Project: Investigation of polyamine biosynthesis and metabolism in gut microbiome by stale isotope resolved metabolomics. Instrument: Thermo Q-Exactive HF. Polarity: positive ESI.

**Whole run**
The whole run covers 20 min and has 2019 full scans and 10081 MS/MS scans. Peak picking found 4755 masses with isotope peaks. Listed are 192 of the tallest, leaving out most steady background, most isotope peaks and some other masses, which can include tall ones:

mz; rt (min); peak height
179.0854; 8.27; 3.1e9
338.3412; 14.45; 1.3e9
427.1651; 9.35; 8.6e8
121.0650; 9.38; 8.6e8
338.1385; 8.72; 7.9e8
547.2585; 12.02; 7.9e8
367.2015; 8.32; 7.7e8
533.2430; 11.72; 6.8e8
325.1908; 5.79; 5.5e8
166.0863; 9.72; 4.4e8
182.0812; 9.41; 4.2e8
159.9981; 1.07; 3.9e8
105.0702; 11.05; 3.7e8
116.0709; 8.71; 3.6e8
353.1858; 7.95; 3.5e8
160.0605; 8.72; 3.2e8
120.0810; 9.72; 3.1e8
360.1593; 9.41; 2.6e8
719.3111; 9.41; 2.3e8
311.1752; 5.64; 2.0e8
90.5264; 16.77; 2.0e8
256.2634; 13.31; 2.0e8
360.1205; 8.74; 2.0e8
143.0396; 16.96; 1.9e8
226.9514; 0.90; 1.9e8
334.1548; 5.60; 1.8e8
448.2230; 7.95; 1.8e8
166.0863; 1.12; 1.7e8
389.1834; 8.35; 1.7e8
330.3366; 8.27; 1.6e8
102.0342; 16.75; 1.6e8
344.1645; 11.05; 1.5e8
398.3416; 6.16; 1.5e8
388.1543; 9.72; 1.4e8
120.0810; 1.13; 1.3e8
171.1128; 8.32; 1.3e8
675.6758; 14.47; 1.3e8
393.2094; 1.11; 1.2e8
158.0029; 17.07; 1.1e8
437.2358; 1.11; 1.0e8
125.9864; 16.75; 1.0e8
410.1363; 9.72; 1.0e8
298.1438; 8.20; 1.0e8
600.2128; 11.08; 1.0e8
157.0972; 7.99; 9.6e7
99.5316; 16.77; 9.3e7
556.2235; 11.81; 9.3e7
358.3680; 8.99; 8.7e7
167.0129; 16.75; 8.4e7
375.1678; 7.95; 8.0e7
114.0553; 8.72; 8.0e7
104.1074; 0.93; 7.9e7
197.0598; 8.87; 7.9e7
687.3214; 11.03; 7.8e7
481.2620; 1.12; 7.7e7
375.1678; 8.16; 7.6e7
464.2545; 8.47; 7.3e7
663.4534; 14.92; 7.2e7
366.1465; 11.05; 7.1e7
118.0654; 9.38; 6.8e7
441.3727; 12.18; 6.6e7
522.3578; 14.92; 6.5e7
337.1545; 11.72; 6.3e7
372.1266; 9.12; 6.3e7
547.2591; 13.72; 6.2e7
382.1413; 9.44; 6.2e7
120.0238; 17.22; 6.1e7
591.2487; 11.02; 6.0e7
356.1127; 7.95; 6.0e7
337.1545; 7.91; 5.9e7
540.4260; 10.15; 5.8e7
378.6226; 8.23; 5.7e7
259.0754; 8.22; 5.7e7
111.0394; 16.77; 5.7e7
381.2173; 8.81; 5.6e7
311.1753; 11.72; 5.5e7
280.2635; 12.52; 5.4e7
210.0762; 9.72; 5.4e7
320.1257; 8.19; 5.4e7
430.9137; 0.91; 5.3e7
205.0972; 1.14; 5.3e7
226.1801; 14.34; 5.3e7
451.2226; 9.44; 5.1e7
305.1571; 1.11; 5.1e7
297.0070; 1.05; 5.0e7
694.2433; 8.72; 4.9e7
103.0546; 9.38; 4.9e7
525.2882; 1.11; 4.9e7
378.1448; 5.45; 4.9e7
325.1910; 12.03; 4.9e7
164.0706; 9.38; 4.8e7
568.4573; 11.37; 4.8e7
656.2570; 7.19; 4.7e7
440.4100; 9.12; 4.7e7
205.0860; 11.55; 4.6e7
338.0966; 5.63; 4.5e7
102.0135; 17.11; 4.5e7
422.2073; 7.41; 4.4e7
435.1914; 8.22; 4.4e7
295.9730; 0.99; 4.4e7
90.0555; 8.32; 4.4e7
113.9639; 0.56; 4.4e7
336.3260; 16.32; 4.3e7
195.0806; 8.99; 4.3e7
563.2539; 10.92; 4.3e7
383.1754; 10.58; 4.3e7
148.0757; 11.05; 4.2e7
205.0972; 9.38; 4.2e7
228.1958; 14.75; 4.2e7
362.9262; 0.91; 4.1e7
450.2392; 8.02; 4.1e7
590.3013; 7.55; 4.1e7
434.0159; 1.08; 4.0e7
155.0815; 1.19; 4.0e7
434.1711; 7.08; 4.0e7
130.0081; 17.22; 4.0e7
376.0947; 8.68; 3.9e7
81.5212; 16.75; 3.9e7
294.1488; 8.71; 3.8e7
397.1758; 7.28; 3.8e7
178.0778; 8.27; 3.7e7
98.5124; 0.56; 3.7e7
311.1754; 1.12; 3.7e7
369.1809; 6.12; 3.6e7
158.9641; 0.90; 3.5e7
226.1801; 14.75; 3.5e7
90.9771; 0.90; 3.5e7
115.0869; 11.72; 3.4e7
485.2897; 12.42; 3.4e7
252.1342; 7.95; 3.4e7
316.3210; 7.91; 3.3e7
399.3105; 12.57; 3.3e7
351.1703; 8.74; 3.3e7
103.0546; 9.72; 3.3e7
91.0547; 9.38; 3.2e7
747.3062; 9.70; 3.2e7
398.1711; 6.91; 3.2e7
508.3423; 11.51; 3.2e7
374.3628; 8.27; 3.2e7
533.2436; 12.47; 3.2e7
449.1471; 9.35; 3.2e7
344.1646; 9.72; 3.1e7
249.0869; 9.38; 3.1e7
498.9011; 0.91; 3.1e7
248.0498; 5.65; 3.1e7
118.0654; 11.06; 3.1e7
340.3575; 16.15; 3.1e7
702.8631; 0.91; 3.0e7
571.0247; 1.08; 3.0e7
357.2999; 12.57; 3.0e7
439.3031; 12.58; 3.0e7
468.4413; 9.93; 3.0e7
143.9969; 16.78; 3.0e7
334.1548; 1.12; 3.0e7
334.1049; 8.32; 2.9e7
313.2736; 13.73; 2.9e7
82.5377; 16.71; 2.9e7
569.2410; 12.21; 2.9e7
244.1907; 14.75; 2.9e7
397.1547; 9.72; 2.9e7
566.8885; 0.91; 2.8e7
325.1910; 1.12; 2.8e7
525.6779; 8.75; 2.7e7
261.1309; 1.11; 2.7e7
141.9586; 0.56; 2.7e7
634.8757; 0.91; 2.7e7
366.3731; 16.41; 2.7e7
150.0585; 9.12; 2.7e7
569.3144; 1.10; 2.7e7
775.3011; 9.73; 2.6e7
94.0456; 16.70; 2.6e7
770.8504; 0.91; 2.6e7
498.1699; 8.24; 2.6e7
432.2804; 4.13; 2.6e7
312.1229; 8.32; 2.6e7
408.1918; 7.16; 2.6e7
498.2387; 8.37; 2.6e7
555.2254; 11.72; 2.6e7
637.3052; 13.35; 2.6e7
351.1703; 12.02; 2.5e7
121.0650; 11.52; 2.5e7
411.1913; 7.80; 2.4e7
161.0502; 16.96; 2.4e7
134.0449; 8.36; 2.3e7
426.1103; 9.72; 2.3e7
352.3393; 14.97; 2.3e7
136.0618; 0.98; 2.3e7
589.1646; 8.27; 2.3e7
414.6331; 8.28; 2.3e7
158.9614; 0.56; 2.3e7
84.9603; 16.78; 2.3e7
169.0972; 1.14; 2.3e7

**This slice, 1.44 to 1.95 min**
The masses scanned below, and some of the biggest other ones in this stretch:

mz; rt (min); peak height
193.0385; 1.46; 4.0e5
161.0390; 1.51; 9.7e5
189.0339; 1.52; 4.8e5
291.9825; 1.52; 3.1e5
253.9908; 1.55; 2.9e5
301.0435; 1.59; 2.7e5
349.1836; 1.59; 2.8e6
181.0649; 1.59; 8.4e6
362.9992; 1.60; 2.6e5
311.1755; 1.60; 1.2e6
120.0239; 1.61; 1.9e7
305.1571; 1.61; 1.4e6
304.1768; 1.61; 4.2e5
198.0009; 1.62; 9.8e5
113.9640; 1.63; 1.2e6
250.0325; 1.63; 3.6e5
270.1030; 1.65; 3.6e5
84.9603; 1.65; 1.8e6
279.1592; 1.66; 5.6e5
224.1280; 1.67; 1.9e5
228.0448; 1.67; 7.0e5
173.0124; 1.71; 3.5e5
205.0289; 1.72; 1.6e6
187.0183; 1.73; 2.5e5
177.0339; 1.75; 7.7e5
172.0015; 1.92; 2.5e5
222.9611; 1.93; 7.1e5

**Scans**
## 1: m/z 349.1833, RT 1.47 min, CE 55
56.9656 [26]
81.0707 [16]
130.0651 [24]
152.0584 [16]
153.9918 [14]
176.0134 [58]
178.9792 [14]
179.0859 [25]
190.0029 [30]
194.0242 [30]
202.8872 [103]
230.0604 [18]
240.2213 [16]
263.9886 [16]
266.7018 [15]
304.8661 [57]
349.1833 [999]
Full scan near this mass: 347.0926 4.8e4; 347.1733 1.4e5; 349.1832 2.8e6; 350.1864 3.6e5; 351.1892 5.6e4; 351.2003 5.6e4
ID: Ion formula probably C14H30NaO8+. Another ion of the same compound would help confirm this.

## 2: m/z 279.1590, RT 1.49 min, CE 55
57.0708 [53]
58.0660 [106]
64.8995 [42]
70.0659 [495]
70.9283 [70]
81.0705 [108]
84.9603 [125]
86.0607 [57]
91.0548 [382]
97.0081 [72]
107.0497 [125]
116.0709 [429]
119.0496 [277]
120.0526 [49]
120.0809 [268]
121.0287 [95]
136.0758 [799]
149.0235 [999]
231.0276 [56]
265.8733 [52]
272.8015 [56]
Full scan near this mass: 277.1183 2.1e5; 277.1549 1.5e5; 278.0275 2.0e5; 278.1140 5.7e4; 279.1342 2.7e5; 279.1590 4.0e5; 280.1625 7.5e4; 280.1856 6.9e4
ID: By mass alone: 149.0235 C8H5O3+, 120.0809 C8H10N+, 116.0709 C5H10NO2+, 107.0497 C7H7O+, 91.0548 C7H7+, 86.0607 C4H8NO+, 81.0705 C6H9+, 70.0659 C4H8N+. Commonly read as 149.0235 (phthalate), 120.0809 (phenylalanine immonium), 91.0548 (benzyl or tropylium), though other structures fit.

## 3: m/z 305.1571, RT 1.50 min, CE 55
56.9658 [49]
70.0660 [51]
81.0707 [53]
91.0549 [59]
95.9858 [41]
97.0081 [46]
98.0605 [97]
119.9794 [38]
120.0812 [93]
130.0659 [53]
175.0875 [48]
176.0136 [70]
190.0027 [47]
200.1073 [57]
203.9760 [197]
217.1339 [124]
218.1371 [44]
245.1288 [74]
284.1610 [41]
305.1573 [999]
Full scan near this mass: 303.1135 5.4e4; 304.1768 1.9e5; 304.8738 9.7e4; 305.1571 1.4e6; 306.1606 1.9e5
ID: By mass alone: 120.0812 C8H10N+, 98.0605 C5H8NO+, 91.0549 C7H7+, 81.0707 C6H9+. Commonly read as 120.0812 (phenylalanine immonium), 91.0549 (benzyl or tropylium), though other structures fit.

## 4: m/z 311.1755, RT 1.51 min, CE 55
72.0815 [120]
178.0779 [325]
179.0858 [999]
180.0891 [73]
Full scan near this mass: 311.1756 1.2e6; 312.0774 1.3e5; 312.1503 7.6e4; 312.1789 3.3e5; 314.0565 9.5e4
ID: [M+H]+ of C19H22N2O2; a weak lead is NCCCCNC(=O)OCC1c2ccccc2-c2ccccc21 or something close to it.
Assigned peaks:
- m/z 179.0858 C14H11+ (loss of C5H12N2O2)
- m/z 178.0779 C14H10+•
- m/z 72.0815 C4H10N+
Structure candidates for C19H22N2O2 [M+H]+, most likely first:
- 0.46 NCCCCNC(=O)OCC1c2ccccc2-c2ccccc21
- 0.54 other

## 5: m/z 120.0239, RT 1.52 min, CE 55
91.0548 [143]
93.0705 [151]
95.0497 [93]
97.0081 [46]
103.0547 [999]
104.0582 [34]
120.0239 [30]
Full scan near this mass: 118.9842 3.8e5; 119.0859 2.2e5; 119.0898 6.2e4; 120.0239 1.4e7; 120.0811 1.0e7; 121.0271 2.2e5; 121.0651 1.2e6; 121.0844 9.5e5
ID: No annotation.

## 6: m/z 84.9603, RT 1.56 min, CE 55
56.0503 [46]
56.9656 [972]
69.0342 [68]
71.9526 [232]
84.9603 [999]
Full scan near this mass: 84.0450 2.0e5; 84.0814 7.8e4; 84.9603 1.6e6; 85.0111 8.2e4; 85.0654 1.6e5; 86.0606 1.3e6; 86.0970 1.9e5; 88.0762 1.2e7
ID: Precursor loses CO to 56.9656.

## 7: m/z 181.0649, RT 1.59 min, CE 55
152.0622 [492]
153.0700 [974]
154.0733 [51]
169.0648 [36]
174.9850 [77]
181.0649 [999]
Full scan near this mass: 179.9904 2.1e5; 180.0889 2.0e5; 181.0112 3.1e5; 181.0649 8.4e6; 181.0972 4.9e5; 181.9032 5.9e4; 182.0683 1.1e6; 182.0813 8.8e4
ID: Ion C13H9O+, likely [M+H]+ of C13H8O; structure open.
Assigned peaks:
- m/z 181.0649 C13H9O+ precursor
- m/z 153.0700 C12H9+ (loss of CO)
- m/z 152.0622 C12H8+•
Structure candidates for C13H8O [M+H]+, most likely first:
- 0.42 Fluorenone, O=C1c2ccccc2-c2ccccc21
- 0.06 Phenalen-1-one, O=C1C=Cc2cccc3cccc1c23
- 0.52 other

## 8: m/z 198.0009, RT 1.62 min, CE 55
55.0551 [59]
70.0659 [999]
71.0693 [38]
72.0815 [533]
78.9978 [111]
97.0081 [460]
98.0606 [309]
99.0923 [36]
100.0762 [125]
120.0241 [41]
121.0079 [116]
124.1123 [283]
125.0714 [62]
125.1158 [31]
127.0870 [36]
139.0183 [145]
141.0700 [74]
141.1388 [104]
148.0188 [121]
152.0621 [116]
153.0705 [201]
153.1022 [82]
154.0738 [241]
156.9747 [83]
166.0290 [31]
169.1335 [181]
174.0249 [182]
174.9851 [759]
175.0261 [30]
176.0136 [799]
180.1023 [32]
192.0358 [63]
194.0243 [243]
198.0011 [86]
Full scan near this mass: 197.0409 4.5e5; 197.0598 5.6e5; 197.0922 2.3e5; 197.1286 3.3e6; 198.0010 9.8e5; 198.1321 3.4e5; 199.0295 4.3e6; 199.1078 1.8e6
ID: No confident match or formula.

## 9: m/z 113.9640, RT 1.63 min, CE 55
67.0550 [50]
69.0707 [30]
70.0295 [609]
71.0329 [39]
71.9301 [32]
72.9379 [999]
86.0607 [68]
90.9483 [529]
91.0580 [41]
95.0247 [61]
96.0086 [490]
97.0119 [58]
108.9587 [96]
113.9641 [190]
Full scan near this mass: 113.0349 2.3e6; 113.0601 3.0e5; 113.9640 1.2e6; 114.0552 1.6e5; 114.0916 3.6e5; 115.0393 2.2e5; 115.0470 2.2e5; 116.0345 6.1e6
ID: No confident match or formula.

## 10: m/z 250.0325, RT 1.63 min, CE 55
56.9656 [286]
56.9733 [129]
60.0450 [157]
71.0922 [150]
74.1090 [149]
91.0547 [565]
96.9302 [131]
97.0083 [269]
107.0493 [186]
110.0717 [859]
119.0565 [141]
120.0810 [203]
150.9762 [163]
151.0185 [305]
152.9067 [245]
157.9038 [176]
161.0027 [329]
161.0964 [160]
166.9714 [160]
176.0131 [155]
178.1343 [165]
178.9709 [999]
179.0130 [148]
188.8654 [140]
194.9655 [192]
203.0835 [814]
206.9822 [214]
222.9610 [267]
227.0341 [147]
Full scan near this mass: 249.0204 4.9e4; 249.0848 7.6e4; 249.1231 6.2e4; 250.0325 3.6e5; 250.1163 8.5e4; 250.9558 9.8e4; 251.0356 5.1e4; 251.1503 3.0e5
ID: By mass alone: 60.0450 C2H6NO+.

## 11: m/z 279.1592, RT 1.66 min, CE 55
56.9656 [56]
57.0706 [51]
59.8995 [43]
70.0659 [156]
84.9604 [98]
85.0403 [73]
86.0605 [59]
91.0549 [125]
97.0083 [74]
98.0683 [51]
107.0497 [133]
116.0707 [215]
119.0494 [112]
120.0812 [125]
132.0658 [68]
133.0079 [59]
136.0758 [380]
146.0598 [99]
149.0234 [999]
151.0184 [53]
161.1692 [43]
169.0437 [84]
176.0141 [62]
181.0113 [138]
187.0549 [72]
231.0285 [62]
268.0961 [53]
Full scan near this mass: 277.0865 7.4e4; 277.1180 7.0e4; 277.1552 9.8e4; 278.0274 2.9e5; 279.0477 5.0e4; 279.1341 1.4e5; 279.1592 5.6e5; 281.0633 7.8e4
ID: By mass alone: 149.0234 C8H5O3+, 120.0812 C8H10N+, 116.0707 C5H10NO2+, 107.0497 C7H7O+, 91.0549 C7H7+, 86.0605 C4H8NO+, 85.0403 C3H5N2O+, 70.0659 C4H8N+, 57.0706 C4H9+. Commonly read as 149.0234 (phthalate), 70.0659 (proline immonium), though other structures fit.

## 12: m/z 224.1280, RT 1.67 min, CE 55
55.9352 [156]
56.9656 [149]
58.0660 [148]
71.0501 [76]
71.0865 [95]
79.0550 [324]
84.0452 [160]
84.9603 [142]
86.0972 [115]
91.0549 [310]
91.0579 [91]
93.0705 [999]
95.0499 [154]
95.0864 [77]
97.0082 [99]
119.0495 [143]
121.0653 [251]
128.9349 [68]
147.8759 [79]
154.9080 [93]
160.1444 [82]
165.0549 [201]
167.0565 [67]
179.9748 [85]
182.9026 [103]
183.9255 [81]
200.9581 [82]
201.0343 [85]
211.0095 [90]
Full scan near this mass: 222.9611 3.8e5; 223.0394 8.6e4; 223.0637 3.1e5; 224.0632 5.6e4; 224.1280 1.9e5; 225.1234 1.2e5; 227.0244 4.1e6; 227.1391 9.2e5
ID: Ion formula C12H18NO3+; adduct and structure open.
Assigned peaks:
- m/z 165.0549 C9H9O3+ (loss of C3H9N)
- m/z 121.0653 C8H9O+ (loss of C4H9NO2)
- m/z 119.0495 C8H7O+ (loss of C4H11NO2)
- m/z 95.0864 C7H11+ (loss of C5H7NO3)
- m/z 95.0499 C6H7O+ (loss of C6H11NO2)
- m/z 93.0705 C7H9+ (loss of C5H9NO3)
- m/z 91.0549 C7H7+ (loss of C5H11NO3)
- m/z 86.0972 C5H12N+ (loss of C7H6O3)
- m/z 84.0452 C4H6NO+ (loss of C8H12O2)
- m/z 79.0550 C6H7+ (loss of C6H11NO3)
- m/z 71.0865 C5H11+ (loss of C7H7NO3)
- m/z 71.0501 C4H7O+ (loss of C8H11NO2)
- m/z 58.0660 C3H8N+ (loss of C9H10O3)

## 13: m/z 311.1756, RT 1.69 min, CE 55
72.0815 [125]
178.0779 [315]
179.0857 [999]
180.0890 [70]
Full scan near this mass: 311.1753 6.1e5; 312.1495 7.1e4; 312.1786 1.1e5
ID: [M+H]+ of C19H22N2O2; a weak lead is NCCCCNC(=O)OCC1c2ccccc2-c2ccccc21 or something close to it. Likely class: Fluorenes.
Assigned peaks:
- m/z 179.0857 C14H11+ (loss of C5H12N2O2)
- m/z 178.0779 C14H10+•
- m/z 72.0815 C4H10N+
Structure candidates for C19H22N2O2 [M+H]+, most likely first:
- 0.46 NCCCCNC(=O)OCC1c2ccccc2-c2ccccc21
- 0.54 other

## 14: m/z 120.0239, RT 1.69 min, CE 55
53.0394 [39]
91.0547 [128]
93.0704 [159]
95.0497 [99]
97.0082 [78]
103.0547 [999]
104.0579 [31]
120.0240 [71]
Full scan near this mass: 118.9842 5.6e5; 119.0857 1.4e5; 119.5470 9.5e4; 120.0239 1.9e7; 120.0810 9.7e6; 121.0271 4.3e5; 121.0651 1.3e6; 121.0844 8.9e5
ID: Unknown.

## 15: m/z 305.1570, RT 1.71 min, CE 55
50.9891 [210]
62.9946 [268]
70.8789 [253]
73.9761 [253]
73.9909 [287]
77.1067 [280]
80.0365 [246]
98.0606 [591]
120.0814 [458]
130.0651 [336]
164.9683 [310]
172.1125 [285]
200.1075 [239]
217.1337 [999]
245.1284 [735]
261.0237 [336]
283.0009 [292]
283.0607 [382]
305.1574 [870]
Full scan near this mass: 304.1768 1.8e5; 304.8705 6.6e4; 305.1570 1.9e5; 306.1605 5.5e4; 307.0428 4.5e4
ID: By mass alone: 98.0606 C5H8NO+.

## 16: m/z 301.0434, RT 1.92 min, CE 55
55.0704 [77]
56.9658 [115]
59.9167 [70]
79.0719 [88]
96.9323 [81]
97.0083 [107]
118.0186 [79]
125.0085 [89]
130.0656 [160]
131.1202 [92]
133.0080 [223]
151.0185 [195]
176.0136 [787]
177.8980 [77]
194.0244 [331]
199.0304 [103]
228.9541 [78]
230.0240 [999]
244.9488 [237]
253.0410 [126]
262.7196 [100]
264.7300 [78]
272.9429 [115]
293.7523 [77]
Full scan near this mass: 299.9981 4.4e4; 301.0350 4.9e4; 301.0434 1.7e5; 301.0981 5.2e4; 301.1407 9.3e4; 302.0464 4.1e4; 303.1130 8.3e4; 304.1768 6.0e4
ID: Not annotated. The spectrum may be mixed.

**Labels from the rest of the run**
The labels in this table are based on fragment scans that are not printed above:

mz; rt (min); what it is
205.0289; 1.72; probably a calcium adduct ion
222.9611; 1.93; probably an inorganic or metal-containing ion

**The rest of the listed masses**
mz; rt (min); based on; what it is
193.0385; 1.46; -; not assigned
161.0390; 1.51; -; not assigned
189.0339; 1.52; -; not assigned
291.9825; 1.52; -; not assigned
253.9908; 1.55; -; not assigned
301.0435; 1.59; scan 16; not assigned
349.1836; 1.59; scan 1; tentatively C14H30NaO8+
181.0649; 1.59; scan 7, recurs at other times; probably C13H8O [M+H]+ (perhaps background, or a peak's tail)
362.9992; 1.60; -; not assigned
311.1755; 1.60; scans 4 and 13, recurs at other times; tentatively NCCCCNC(=O)OCC1c2ccccc2-c2ccccc21 or an isomer, C19H22N2O2 [M+H]+ (perhaps background, or a peak's tail)
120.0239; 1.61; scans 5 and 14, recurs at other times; not assigned (perhaps background, or a peak's tail)
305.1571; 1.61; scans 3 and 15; not assigned
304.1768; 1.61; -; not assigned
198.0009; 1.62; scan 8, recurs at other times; not assigned (perhaps background, or a peak's tail)
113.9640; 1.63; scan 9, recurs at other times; not assigned (perhaps background, or a peak's tail)
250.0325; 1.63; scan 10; not assigned
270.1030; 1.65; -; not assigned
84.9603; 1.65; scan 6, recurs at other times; not assigned (perhaps background, or a peak's tail)
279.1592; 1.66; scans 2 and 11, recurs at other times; not assigned (perhaps background, or a peak's tail)
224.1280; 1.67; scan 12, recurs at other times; C12H18NO3+ (perhaps background, or a peak's tail)
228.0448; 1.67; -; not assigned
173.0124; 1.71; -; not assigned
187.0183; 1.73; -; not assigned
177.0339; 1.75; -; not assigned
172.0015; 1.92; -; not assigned